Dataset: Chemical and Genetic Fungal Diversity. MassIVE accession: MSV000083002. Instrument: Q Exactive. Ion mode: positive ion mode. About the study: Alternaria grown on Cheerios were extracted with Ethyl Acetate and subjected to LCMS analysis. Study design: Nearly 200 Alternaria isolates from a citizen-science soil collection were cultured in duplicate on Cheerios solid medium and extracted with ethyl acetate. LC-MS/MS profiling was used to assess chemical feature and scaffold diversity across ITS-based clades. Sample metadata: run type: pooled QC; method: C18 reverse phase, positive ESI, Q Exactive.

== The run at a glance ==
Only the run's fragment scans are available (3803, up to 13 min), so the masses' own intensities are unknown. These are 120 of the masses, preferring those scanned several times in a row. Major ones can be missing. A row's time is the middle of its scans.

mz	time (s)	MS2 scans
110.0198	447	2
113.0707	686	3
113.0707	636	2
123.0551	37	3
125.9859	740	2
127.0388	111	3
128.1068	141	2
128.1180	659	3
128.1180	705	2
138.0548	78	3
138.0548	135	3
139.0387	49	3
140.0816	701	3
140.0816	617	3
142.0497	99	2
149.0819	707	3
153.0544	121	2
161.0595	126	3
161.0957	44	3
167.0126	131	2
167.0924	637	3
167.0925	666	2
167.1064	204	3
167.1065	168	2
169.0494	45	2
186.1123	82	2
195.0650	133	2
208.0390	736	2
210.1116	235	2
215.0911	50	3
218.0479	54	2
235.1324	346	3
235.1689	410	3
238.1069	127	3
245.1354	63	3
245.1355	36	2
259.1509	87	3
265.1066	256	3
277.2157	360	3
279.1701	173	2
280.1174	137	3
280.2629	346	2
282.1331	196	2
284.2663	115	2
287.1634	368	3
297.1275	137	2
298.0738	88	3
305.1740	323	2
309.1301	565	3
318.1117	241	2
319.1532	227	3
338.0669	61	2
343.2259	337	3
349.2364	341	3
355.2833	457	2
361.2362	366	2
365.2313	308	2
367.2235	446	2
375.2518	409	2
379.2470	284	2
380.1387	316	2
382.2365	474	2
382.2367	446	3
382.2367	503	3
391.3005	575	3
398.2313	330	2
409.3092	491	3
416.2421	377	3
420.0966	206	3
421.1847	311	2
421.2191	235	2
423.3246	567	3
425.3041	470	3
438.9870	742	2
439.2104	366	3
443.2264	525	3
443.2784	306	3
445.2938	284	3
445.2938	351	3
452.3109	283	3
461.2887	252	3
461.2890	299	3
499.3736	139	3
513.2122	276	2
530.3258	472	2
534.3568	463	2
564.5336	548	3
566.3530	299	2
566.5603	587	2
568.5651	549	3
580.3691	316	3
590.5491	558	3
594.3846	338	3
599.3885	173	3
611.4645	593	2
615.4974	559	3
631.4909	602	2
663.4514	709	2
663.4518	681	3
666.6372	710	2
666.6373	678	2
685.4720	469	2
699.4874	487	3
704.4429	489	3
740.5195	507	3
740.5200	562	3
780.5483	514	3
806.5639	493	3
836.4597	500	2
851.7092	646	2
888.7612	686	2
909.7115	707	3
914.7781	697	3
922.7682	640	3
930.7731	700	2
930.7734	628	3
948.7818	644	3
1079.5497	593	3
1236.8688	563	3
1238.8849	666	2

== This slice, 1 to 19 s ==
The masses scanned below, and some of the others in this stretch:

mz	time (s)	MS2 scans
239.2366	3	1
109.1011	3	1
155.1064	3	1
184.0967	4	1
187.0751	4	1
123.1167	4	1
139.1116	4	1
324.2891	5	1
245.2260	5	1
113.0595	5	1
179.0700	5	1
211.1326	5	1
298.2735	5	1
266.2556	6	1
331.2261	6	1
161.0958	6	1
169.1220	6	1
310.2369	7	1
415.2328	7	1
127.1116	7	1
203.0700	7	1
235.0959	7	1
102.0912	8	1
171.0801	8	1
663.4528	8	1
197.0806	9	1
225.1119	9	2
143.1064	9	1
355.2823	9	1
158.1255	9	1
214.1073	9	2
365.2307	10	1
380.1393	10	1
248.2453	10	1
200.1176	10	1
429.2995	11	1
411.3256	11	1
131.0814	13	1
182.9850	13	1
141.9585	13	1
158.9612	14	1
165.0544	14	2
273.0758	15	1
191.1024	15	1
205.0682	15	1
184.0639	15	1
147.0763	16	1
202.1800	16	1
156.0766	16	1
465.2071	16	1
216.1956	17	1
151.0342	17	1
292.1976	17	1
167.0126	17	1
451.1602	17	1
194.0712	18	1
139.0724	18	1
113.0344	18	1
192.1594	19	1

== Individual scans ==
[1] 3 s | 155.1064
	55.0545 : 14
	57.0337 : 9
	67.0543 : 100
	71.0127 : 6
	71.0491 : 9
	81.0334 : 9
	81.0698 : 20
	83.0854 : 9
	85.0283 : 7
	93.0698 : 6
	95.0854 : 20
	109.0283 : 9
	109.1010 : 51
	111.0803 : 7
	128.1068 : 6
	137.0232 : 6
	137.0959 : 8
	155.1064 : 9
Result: C9H15O2+; most likely C9H14O2 as [M+H]+. No structure assigned.
Peak assignments: 155.1064: C9H15O2+ precursor | 137.0959: C9H13O+ (H2O lost) | 111.0803: C7H11O+ (C2H4O lost) | 109.1010: C8H13+ (CH2O2 lost) | 95.0854: C7H11+ (C2H4O2 lost) | 93.0698: C7H9+ (C2H6O2 lost) | 85.0283: C4H5O2+ (C5H10 lost) | 83.0854: C6H11+ (C3H4O2 lost) | 81.0698: C6H9+ (C3H6O2 lost) | 81.0334: C5H5O+ (C4H10O lost) | 71.0491: C4H7O+ (C5H8O lost) | 71.0127: C3H3O2+ (C6H12 lost) | 67.0543: C5H7+ (C4H8O2 lost) | 57.0337: C3H5O+ (C6H10O lost) | 55.0545: C4H7+

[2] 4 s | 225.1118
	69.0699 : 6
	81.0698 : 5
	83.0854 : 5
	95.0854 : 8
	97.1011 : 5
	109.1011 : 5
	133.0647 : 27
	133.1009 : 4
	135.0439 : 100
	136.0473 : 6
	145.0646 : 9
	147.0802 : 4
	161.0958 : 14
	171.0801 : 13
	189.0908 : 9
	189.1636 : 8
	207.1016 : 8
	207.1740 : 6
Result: The ion is C12H17O4+.
Peak assignments: 207.1016: C12H15O3+ (H2O lost) | 189.0908: C12H13O2+ (2 H2O lost) | 171.0801: C12H11O+ (3 H2O lost) | 161.0958: C11H13O+ (CH2O2 + H2O lost) | 145.0646: C10H9O+ | 135.0439: C8H7O2+ (C4H10O2 lost) | 133.0647: C9H9O+ (C3H8O3 lost) | 109.1011: C8H13+ | 97.1011: C7H13+ | 95.0854: C7H11+ | 83.0854: C6H11+ | 81.0698: C6H9+ | 69.0699: C5H9+

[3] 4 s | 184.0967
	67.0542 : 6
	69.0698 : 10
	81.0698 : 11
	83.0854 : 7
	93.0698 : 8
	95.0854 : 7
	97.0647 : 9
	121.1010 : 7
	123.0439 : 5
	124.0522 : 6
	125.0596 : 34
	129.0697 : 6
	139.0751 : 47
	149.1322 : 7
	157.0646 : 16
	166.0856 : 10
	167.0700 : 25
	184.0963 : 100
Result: C9H14NO3+; most likely C9H13NO3 as [M+H]+. No structure assigned.
Possible structures for C9H13NO3 [M+H]+ (probability): 19% 3-Aipta, CC(=O)C1=C(O)C(C(C)C)NC1=O | 81% none of these
Peak assignments: 184.0963: C9H14NO3+ precursor | 167.0700: C9H11O3+ (NH3 lost) | 166.0856: C9H12NO2+ (H2O lost) | 139.0751: C8H11O2+ (CH3NO lost) | 125.0596: C7H9O2+ (C2H5NO lost) | 124.0522: C7H8O2+• | 123.0439: C7H7O2+ (C2H7NO lost) | 97.0647: C6H9O+ (C3H5NO2 lost) | 95.0854: C7H11+ (C2H3NO3 lost) | 93.0698: C7H9+ (C2H5NO3 lost) | 83.0854: C6H11+ | 81.0698: C6H9+ | 69.0698: C5H9+ | 67.0542: C5H7+

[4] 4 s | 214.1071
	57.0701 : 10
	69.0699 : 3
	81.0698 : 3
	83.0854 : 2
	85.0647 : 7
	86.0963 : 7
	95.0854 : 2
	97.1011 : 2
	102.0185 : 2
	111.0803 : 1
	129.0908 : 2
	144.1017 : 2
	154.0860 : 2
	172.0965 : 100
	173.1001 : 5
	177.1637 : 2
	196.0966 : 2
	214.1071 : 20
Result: The ion is C10H16NO4+.
Peak assignments: 214.1071: C10H16NO4+ precursor | 172.0965: C8H14NO3+ (C2H2O lost) | 86.0963: C5H12N+ | 85.0647: C5H9O+ | 57.0701: C4H9+

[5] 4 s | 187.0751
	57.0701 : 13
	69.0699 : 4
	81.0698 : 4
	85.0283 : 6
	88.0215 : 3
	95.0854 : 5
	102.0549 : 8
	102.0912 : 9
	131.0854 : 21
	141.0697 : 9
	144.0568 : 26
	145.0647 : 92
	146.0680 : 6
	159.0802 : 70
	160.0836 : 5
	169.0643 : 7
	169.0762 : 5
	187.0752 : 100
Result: The ion is C12H11O2+.
Peak assignments: 187.0752: C12H11O2+ precursor | 169.0643: C12H9O+ (H2O lost) | 159.0802: C11H11O+ (CO lost) | 145.0647: C10H9O+ (C2H2O lost) | 144.0568: C10H8O+• | 141.0697: C11H9+ (CH2O2 lost) | 131.0854: C10H11+ (C2O2 lost) | 85.0283: C4H5O2+

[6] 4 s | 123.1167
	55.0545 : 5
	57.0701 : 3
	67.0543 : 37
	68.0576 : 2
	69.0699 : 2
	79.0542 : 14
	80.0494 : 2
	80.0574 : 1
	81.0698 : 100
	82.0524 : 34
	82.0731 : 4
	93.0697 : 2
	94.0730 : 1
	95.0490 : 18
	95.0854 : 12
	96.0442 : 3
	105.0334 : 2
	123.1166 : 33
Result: The ion is C9H15+.
Peak assignments: 123.1166: C9H15+ precursor | 95.0854: C7H11+ (C2H4 lost) | 81.0698: C6H9+ (C3H6 lost) | 79.0542: C6H7+ (C3H8 lost) | 67.0543: C5H7+ (C4H8 lost) | 55.0545: C4H7+ (C5H8 lost)

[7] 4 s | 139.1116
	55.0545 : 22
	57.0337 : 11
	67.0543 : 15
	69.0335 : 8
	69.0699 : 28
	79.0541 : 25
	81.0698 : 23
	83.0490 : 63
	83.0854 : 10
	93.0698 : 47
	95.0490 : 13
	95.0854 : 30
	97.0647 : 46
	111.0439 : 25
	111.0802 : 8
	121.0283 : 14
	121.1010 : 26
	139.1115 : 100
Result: The ion is C9H15O+.
Peak assignments: 139.1115: C9H15O+ precursor | 121.1010: C9H13+ (H2O lost) | 111.0802: C7H11O+ (C2H4 lost) | 97.0647: C6H9O+ (C3H6 lost) | 95.0854: C7H11+ (C2H4O lost) | 95.0490: C6H7O+ (C3H8 lost) | 93.0698: C7H9+ (C2H6O lost) | 83.0854: C6H11+ (C3H4O lost) | 83.0490: C5H7O+ (C4H8 lost) | 81.0698: C6H9+ (C3H6O lost) | 79.0541: C6H7+ (C3H8O lost) | 69.0699: C5H9+ (C4H6O lost) | 69.0335: C4H5O+ (C5H10 lost) | 67.0543: C5H7+ (C4H8O lost) | 57.0337: C3H5O+ (C6H10 lost) | 55.0545: C4H7+ (C5H8O lost)

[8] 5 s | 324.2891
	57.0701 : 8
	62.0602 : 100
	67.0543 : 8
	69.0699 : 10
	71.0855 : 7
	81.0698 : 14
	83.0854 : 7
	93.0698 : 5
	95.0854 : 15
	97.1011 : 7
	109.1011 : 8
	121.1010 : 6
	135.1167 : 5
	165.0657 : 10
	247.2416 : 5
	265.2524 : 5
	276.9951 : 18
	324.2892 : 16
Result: Lipid: NAE 18:2 (C20H37NO2, [M+H]+).
Peak assignments: 324.2892: C20H38NO2+ precursor | 265.2524: C18H33O+ (C2H5NO lost) | 247.2416: C18H31+ (C2H7NO2 lost) | 135.1167: C10H15+ | 121.1010: C9H13+ | 109.1011: C8H13+ | 97.1011: C7H13+ | 95.0854: C7H11+ | 93.0698: C7H9+ | 83.0854: C6H11+ | 81.0698: C6H9+ | 71.0855: C5H11+ | 69.0699: C5H9+ | 67.0543: C5H7+ | 62.0602: C2H8NO+ | 57.0701: C4H9+

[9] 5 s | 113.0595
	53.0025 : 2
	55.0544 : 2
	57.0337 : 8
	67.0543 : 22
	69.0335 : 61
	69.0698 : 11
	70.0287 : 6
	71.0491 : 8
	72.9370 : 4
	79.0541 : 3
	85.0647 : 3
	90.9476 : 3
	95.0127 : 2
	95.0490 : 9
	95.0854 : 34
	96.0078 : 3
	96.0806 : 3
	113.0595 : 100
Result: The ion is C6H9O2+.
Possible structures for C6H10O3 [M+H-H2O]+ (probability): 14% (Hydroxyethyl)methacrylate, C=C(C)C(=O)OCCO | 86% none of these
Peak assignments: 113.0595: C6H9O2+ precursor | 95.0490: C6H7O+ (H2O lost) | 85.0647: C5H9O+ (CO lost) | 71.0491: C4H7O+ (C2H2O lost) | 69.0698: C5H9+ (CO2 lost) | 69.0335: C4H5O+ (C2H4O lost) | 67.0543: C5H7+ (CH2O2 lost) | 57.0337: C3H5O+ (C3H4O lost)

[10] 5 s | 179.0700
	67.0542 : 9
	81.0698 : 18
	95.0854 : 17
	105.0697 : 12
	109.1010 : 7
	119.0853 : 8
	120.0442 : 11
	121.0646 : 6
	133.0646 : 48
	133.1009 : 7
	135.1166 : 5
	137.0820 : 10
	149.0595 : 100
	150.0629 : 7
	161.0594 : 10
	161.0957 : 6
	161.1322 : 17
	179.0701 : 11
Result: C10H11O3+; most likely C10H10O3 as [M+H]+. No structure assigned.
Peak assignments: 179.0701: C10H11O3+ precursor | 161.0594: C10H9O2+ (H2O lost) | 149.0595: C9H9O2+ (CH2O lost) | 133.0646: C9H9O+ (CH2O2 lost) | 121.0646: C8H9O+ (C2H2O2 lost) | 105.0697: C8H9+ (C2H2O3 lost) | 95.0854: C7H11+ (C3O3 lost) | 81.0698: C6H9+ (C4H2O3 lost) | 67.0542: C5H7+

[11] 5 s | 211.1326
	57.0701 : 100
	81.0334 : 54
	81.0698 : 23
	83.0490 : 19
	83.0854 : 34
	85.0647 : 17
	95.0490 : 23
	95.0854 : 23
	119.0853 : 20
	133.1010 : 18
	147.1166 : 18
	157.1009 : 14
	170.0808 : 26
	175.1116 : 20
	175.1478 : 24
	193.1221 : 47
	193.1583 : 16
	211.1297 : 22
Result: The ion is C12H19O3+.
Peak assignments: 193.1221: C12H17O2+ (H2O lost) | 175.1116: C12H15O+ (2 H2O lost) | 157.1009: C12H13+ (3 H2O lost) | 147.1166: C11H15+ (CH2O2 + H2O lost) | 133.1010: C10H13+ (C2H6O3 lost) | 119.0853: C9H11+ (C3H8O3 lost) | 95.0854: C7H11+ | 95.0490: C6H7O+ | 85.0647: C5H9O+ | 83.0854: C6H11+ | 83.0490: C5H7O+ | 81.0698: C6H9+ | 81.0334: C5H5O+ | 57.0701: C4H9+

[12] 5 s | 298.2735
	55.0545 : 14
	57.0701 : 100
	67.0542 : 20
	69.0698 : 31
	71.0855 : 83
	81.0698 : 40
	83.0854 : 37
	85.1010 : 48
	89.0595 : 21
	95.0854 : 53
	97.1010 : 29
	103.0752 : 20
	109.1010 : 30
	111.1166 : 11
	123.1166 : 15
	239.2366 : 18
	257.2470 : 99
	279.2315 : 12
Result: The ion is C18H36NO2+.
Peak assignments: 257.2470: C16H33O2+ (C2H3N lost) | 239.2366: C16H31O+ (C2H5NO lost) | 123.1166: C9H15+ | 111.1166: C8H15+ | 109.1010: C8H13+ | 103.0752: C5H11O2+ | 97.1010: C7H13+ | 95.0854: C7H11+ | 85.1010: C6H13+ | 83.0854: C6H11+ | 81.0698: C6H9+ | 71.0855: C5H11+ | 69.0698: C5H9+ | 67.0542: C5H7+ | 57.0701: C4H9+ | 55.0545: C4H7+

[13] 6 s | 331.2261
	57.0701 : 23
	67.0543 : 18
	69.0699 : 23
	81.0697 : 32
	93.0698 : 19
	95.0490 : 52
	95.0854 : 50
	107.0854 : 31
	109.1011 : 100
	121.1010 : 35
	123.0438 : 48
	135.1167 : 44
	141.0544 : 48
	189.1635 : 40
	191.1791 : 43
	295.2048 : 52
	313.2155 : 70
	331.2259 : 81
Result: The ion is C21H31O3+. Likely class: Prenol lipids.
Peak assignments: 331.2259: C21H31O3+ precursor | 313.2155: C21H29O2+ (H2O lost) | 295.2048: C21H27O+ (2 H2O lost) | 191.1791: C14H23+ | 189.1635: C14H21+ | 141.0544: C7H9O3+ | 135.1167: C10H15+ | 123.0438: C7H7O2+ | 121.1010: C9H13+ | 109.1011: C8H13+ | 107.0854: C8H11+ | 95.0854: C7H11+ | 95.0490: C6H7O+ | 93.0698: C7H9+ | 81.0697: C6H9+ | 69.0699: C5H9+ | 67.0543: C5H7+ | 57.0701: C4H9+

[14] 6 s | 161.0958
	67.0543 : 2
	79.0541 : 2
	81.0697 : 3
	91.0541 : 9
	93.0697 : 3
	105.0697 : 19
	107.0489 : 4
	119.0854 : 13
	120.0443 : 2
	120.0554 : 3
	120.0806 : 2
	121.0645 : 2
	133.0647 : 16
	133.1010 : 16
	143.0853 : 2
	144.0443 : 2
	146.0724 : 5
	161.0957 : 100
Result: Level 4: C11H13O+.
Peak assignments: 161.0957: C11H13O+ precursor | 146.0724: C10H10O+• | 143.0853: C11H11+ (H2O lost) | 133.1010: C10H13+ (CO lost) | 133.0647: C9H9O+ (C2H4 lost) | 121.0645: C8H9O+ (C3H4 lost) | 119.0854: C9H11+ (C2H2O lost) | 107.0489: C7H7O+ (C4H6 lost) | 105.0697: C8H9+ (C3H4O lost) | 93.0697: C7H9+ (C4H4O lost) | 91.0541: C7H7+ (C4H6O lost) | 81.0697: C6H9+ (C5H4O lost) | 79.0541: C6H7+ (C5H6O lost) | 67.0543: C5H7+ (C6H6O lost)

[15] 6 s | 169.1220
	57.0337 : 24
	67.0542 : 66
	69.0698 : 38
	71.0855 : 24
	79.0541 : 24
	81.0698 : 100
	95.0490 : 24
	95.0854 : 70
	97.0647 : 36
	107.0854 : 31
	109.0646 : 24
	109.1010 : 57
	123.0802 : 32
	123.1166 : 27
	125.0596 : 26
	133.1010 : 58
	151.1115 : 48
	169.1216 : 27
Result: Precursor ion composition C10H17O2+; no structure assigned.
Peak assignments: 169.1216: C10H17O2+ precursor | 151.1115: C10H15O+ (H2O lost) | 133.1010: C10H13+ (2 H2O lost) | 125.0596: C7H9O2+ (C3H8 lost) | 123.1166: C9H15+ (CH2O2 lost) | 123.0802: C8H11O+ (C2H6O lost) | 109.1010: C8H13+ (C2H4O2 lost) | 109.0646: C7H9O+ (C3H8O lost) | 107.0854: C8H11+ (C2H6O2 lost) | 97.0647: C6H9O+ (C4H8O lost) | 95.0854: C7H11+ (C3H6O2 lost) | 95.0490: C6H7O+ (C4H10O lost) | 81.0698: C6H9+ (C4H8O2 lost) | 79.0541: C6H7+ (C4H10O2 lost) | 71.0855: C5H11+ (C5H6O2 lost) | 69.0698: C5H9+ | 67.0542: C5H7+ | 57.0337: C3H5O+

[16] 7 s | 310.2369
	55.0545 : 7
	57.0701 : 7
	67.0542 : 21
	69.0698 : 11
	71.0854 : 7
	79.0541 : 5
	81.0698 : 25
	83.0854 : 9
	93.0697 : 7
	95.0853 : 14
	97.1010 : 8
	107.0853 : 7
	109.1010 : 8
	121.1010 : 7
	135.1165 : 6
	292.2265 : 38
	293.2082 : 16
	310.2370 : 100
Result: The ion is C18H32NO3+.
Peak assignments: 310.2370: C18H32NO3+ precursor | 292.2265: C18H30NO2+ (H2O lost) | 135.1165: C10H15+ | 121.1010: C9H13+ | 109.1010: C8H13+ | 107.0853: C8H11+ | 97.1010: C7H13+ | 95.0853: C7H11+ | 93.0697: C7H9+ | 83.0854: C6H11+ | 81.0698: C6H9+ | 79.0541: C6H7+ | 71.0854: C5H11+ | 69.0698: C5H9+ | 67.0542: C5H7+ | 57.0701: C4H9+ | 55.0545: C4H7+

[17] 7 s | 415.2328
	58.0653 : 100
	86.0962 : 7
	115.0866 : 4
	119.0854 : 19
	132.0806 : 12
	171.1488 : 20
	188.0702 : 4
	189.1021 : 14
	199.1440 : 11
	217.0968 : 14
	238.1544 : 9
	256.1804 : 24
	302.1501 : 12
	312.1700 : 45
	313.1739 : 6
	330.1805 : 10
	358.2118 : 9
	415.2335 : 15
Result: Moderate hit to Tentoxin, CC(C)CC1NC(=O)C(C)N(C)C(=O)CNC(=O)C(=Cc2ccccc2)N(C)C1=O; C22H30N4O4 as [M+H]+. The formula is firmer than the structure. (Organic acids and derivatives > Carboxylic acids and derivatives).
Peak assignments: 415.2335: C22H31N4O4+ precursor | 358.2118: C20H28N3O3+ (C2H3NO lost) | 330.1805: C18H24N3O3+ (C4H7NO lost) | 312.1700: C18H22N3O2+ | 302.1501: C16H20N3O3+ | 256.1804: C16H22N3+ | 238.1544: C12H20N3O2+ | 217.0968: C12H13N2O2+ | 199.1440: C10H19N2O2+ | 189.1021: C11H13N2O+ | 188.0702: C11H10NO2+ | 171.1488: C9H19N2O+ | 132.0806: C9H10N+ | 115.0866: C5H11N2O+ | 86.0962: C5H12N+ | 58.0653: C3H8N+

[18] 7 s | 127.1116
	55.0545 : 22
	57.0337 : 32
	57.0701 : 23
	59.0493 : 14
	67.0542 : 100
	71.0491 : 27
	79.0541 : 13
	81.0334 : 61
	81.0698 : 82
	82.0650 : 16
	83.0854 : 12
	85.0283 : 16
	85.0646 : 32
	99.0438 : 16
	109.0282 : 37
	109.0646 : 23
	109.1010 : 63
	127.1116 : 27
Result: C8H15O+; most likely C8H14O as [M+H]+. No structure assigned.
Peak assignments: 127.1116: C8H15O+ precursor | 109.1010: C8H13+ (H2O lost) | 85.0646: C5H9O+ (C3H6 lost) | 83.0854: C6H11+ (C2H4O lost) | 81.0698: C6H9+ (C2H6O lost) | 79.0541: C6H7+ | 71.0491: C4H7O+ (C4H8 lost) | 67.0542: C5H7+ (C3H8O lost) | 59.0493: C3H7O+ (C5H8 lost) | 57.0701: C4H9+ (C4H6O lost) | 57.0337: C3H5O+ (C5H10 lost) | 55.0545: C4H7+ (C4H8O lost)

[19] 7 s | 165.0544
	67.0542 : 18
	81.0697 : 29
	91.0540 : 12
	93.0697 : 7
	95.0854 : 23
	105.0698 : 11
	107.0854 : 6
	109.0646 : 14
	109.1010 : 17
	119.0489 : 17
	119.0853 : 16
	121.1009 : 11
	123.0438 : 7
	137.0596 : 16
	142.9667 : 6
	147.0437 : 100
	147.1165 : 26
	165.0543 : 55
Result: The ion is C9H9O3+.
Peak assignments: 165.0543: C9H9O3+ precursor | 147.0437: C9H7O2+ (H2O lost) | 137.0596: C8H9O2+ (CO lost) | 123.0438: C7H7O2+ (C2H2O lost) | 119.0489: C8H7O+ (CH2O2 lost) | 109.0646: C7H9O+ (C2O2 lost) | 93.0697: C7H9+ (C2O3 lost) | 91.0540: C7H7+ (C2H2O3 lost) | 81.0697: C6H9+ (C3O3 lost) | 67.0542: C5H7+ (C4H2O3 lost)

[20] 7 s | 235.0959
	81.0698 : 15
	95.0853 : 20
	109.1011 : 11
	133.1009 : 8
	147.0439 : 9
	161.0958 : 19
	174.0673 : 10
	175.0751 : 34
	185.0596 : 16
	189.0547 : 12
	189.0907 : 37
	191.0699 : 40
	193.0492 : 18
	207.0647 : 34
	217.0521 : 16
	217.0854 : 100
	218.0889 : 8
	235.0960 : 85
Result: The ion is C13H15O4+.
Peak assignments: 235.0960: C13H15O4+ precursor | 217.0854: C13H13O3+ (H2O lost) | 207.0647: C11H11O4+ (C2H4 lost) | 193.0492: C10H9O4+ (C3H6 lost) | 191.0699: C11H11O3+ (C2H4O lost) | 189.0907: C12H13O2+ (CH2O2 lost) | 189.0547: C11H9O3+ (C2H6O lost) | 185.0596: C12H9O2+ | 175.0751: C11H11O2+ (C2H4O2 lost) | 174.0673: C11H10O2+• | 161.0958: C11H13O+ (C2H2O3 lost) | 147.0439: C9H7O2+ (C4H8O2 lost) | 133.1009: C10H13+ | 95.0853: C7H11+ | 81.0698: C6H9+

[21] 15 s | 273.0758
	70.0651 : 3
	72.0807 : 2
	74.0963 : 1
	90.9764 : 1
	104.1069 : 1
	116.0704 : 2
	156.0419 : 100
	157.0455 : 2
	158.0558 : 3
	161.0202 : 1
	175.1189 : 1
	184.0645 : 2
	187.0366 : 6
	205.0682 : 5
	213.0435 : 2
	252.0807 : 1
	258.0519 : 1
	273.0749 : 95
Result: Not annotated.

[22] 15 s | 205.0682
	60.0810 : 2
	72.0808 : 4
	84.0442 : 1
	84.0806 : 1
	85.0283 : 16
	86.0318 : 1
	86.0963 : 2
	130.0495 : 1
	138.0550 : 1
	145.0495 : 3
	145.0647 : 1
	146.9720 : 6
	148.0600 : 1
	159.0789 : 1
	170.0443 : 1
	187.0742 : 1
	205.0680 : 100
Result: Small ions: 148.0600 C5H10NO4+, 138.0550 C7H8NO2+, 84.0442 C4H6NO+.

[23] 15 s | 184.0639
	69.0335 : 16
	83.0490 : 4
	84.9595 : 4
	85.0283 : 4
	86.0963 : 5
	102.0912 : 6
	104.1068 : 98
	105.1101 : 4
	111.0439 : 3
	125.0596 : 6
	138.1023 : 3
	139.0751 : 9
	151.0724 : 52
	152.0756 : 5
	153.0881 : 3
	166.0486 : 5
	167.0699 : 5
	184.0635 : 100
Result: [M+H]+ of C5H13NO4S; best candidate, uncertain: choline sulfate, C[N+](C)(C)CCOS(=O)(=O)[O-]. Likely class: Organic sulfuric acids and derivatives. This scan alone may not settle the call.
Possible structures for C5H13NO4S [M+H]+ (probability): 66% choline sulfate, C[N+](C)(C)CCOS(=O)(=O)[O-] | 34% none of these
Peak assignments: 184.0635: C5H14NO4S+ precursor | 104.1068: C5H14NO+ (SO3 lost) | 102.0912: C5H12NO+ (H2O3S lost) | 86.0963: C5H12N+ (H2O4S lost) | 85.0283: C4H5O2+ | 83.0490: C5H7O+ | 69.0335: C4H5O+

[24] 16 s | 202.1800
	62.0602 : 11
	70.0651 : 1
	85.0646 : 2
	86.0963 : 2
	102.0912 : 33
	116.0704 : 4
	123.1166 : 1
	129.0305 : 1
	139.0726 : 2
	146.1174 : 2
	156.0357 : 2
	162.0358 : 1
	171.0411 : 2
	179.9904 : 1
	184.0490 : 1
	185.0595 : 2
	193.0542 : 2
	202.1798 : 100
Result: [M+H]+ of C11H23NO2, probably 4-Hydroxy-1-(2-hydroxyethyl)-2,2,6,6-tetramethylpiperidine, CC1(C)CC(O)CC(C)(C)N1CCO. Likely class: Piperidines.
Possible structures for C11H23NO2 [M+H]+ (probability): 75% 4-Hydroxy-1-(2-hydroxyethyl)-2,2,6,6-tetramethylpiperidine, CC1(C)CC(O)CC(C)(C)N1CCO | 4% 1-(2-hydroxyethyl)-2,2,5,6-tetramethylpiperidin-4-ol, CC1C(O)CC(C)(C)N(CCO)C1C | 4% 1-(2-hydroxyethyl)-2,2,5,5-tetramethylpiperidin-4-ol, CC1(C)CN(CCO)C(C)(C)CC1O | 17% none of these
Peak assignments: 202.1798: C11H24NO2+ precursor | 146.1174: C7H16NO2+ (C4H8 lost) | 123.1166: C9H15+ | 116.0704: C5H10NO2+ (C6H14 lost) | 102.0912: C5H12NO+ | 86.0963: C5H12N+ | 85.0646: C5H9O+ | 70.0651: C4H8N+ | 62.0602: C2H8NO+

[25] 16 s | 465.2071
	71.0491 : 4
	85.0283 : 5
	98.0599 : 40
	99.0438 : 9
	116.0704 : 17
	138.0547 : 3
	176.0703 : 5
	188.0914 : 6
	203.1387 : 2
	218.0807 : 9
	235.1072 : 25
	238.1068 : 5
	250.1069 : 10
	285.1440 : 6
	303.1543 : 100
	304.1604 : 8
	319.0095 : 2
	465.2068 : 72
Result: [M+H]+ of C19H32N2O11; a weak lead is COC1=C(NC(CCC(N)=O)COC2OC(CO)C(O)C(O)C2O)CC(O)(CO)CC1=O or something close to it.
Possible structures for C19H32N2O11 [M+H]+ (probability): 26% COC1=C(NC(CCC(N)=O)COC2OC(CO)C(O)C(O)C2O)CC(O)(CO)CC1=O | 13% COC1=C(NC(CCC(N)=O)COC2C(CO)OC(O)C(O)C2O)CC(O)(CO)CC1=O | 61% none of these
Peak assignments: 465.2068: C19H33N2O11+ precursor | 303.1543: C13H23N2O6+ | 285.1440: C13H21N2O5+ | 250.1069: C13H16NO4+ | 238.1068: C12H16NO4+ | 235.1072: C12H15N2O3+ | 218.0807: C12H12NO3+ | 188.0914: C8H14NO4+ | 176.0703: C10H10NO2+ | 116.0704: C5H10NO2+ | 99.0438: C5H7O2+ | 98.0599: C5H8NO+ | 85.0283: C4H5O2+ | 71.0491: C4H7O+

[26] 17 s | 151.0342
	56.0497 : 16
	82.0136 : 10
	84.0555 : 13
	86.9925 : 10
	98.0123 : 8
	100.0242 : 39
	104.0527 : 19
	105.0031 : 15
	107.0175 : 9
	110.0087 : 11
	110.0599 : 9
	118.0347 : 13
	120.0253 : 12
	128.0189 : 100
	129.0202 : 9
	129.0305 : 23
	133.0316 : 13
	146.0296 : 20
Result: Small ions: 84.0555 C3H6N3+.

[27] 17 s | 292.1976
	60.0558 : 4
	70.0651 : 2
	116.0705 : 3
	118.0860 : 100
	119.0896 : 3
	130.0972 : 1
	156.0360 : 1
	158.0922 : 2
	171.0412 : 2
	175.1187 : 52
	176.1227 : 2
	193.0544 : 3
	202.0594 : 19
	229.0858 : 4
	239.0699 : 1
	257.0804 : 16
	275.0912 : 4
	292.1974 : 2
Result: Small ions: 118.0860 C5H12NO2+.

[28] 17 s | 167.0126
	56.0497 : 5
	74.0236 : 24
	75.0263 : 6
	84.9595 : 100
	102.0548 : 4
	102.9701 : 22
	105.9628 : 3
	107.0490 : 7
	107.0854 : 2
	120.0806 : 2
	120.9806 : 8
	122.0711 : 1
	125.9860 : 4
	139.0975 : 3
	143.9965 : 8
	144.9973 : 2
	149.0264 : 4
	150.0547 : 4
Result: Likely calcium adduct ion: CaC5H7N2O2+. This scan alone may not settle the call.

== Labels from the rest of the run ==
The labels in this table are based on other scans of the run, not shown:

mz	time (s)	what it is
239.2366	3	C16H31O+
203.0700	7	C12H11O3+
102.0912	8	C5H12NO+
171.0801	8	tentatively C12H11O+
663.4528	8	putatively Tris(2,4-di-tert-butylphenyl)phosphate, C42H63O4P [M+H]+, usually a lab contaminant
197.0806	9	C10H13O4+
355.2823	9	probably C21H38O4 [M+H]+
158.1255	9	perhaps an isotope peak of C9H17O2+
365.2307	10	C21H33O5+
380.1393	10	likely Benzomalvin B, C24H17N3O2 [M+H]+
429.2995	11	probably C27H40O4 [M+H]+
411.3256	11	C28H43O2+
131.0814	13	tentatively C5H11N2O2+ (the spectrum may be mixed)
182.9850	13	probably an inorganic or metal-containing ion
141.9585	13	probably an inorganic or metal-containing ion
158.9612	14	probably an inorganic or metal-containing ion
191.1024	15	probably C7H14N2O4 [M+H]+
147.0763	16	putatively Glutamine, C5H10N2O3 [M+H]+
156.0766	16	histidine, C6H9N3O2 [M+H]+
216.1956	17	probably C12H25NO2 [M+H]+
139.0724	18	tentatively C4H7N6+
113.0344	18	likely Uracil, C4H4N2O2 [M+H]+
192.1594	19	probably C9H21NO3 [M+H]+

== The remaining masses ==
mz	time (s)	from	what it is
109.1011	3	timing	probably [M+H-H2O]+ of the molecule that gives 127.1116 (C8H14O)
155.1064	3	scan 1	probably C9H14O2 [M+H]+
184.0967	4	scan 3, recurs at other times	probably C9H13NO3 [M+H]+ (perhaps background, or a peak's tail)
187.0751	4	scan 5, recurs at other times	C12H11O2+ (perhaps background, or a peak's tail)
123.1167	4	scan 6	C9H15+
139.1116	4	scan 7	C9H15O+
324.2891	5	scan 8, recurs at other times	NAE 18:2, C20H37NO2 [M+H]+ (perhaps background, or a peak's tail)
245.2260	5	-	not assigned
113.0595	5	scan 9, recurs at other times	C6H9O2+ (perhaps background, or a peak's tail)
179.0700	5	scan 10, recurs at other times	probably C10H10O3 [M+H]+ (perhaps background, or a peak's tail)
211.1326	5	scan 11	C12H19O3+
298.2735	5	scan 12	C18H36NO2+
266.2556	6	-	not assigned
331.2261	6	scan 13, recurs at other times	C21H31O3+ (perhaps background, or a peak's tail)
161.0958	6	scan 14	C11H13O+
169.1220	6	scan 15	C10H17O2+
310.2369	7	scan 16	C18H32NO3+
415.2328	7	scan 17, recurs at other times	tentatively Tentoxin or an isomer, C22H30N4O4 [M+H]+ (perhaps background, or a peak's tail)
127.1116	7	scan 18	probably C8H14O [M+H]+
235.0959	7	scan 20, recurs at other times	C13H15O4+ (perhaps background, or a peak's tail)
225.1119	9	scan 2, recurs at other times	C12H17O4+ (perhaps background, or a peak's tail)
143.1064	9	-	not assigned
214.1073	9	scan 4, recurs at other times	C10H16NO4+ (perhaps background, or a peak's tail)
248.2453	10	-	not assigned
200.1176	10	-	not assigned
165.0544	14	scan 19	C9H9O3+
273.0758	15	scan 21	not assigned
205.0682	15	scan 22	not assigned
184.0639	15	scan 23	tentatively choline sulfate, C5H13NO4S [M+H]+
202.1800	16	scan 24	likely 4-Hydroxy-1-(2-hydroxyethyl)-2,2,6,6-tetramethylpiperidine, C11H23NO2 [M+H]+, usually a lab contaminant
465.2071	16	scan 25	tentatively COC1=C(NC(CCC(N)=O)COC2OC(CO)C(O)C(O)C2O)CC(O)(CO)CC1=O or an isomer, C19H32N2O11 [M+H]+
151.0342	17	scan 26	not assigned
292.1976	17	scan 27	not assigned
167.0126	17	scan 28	probably a calcium adduct ion
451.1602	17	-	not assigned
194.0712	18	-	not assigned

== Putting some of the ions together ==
- At 7 s, 2 masses probably come from one molecule, C8H14O: 127.1116 [M+H]+ and 109.1011 [M+H-H2O]+.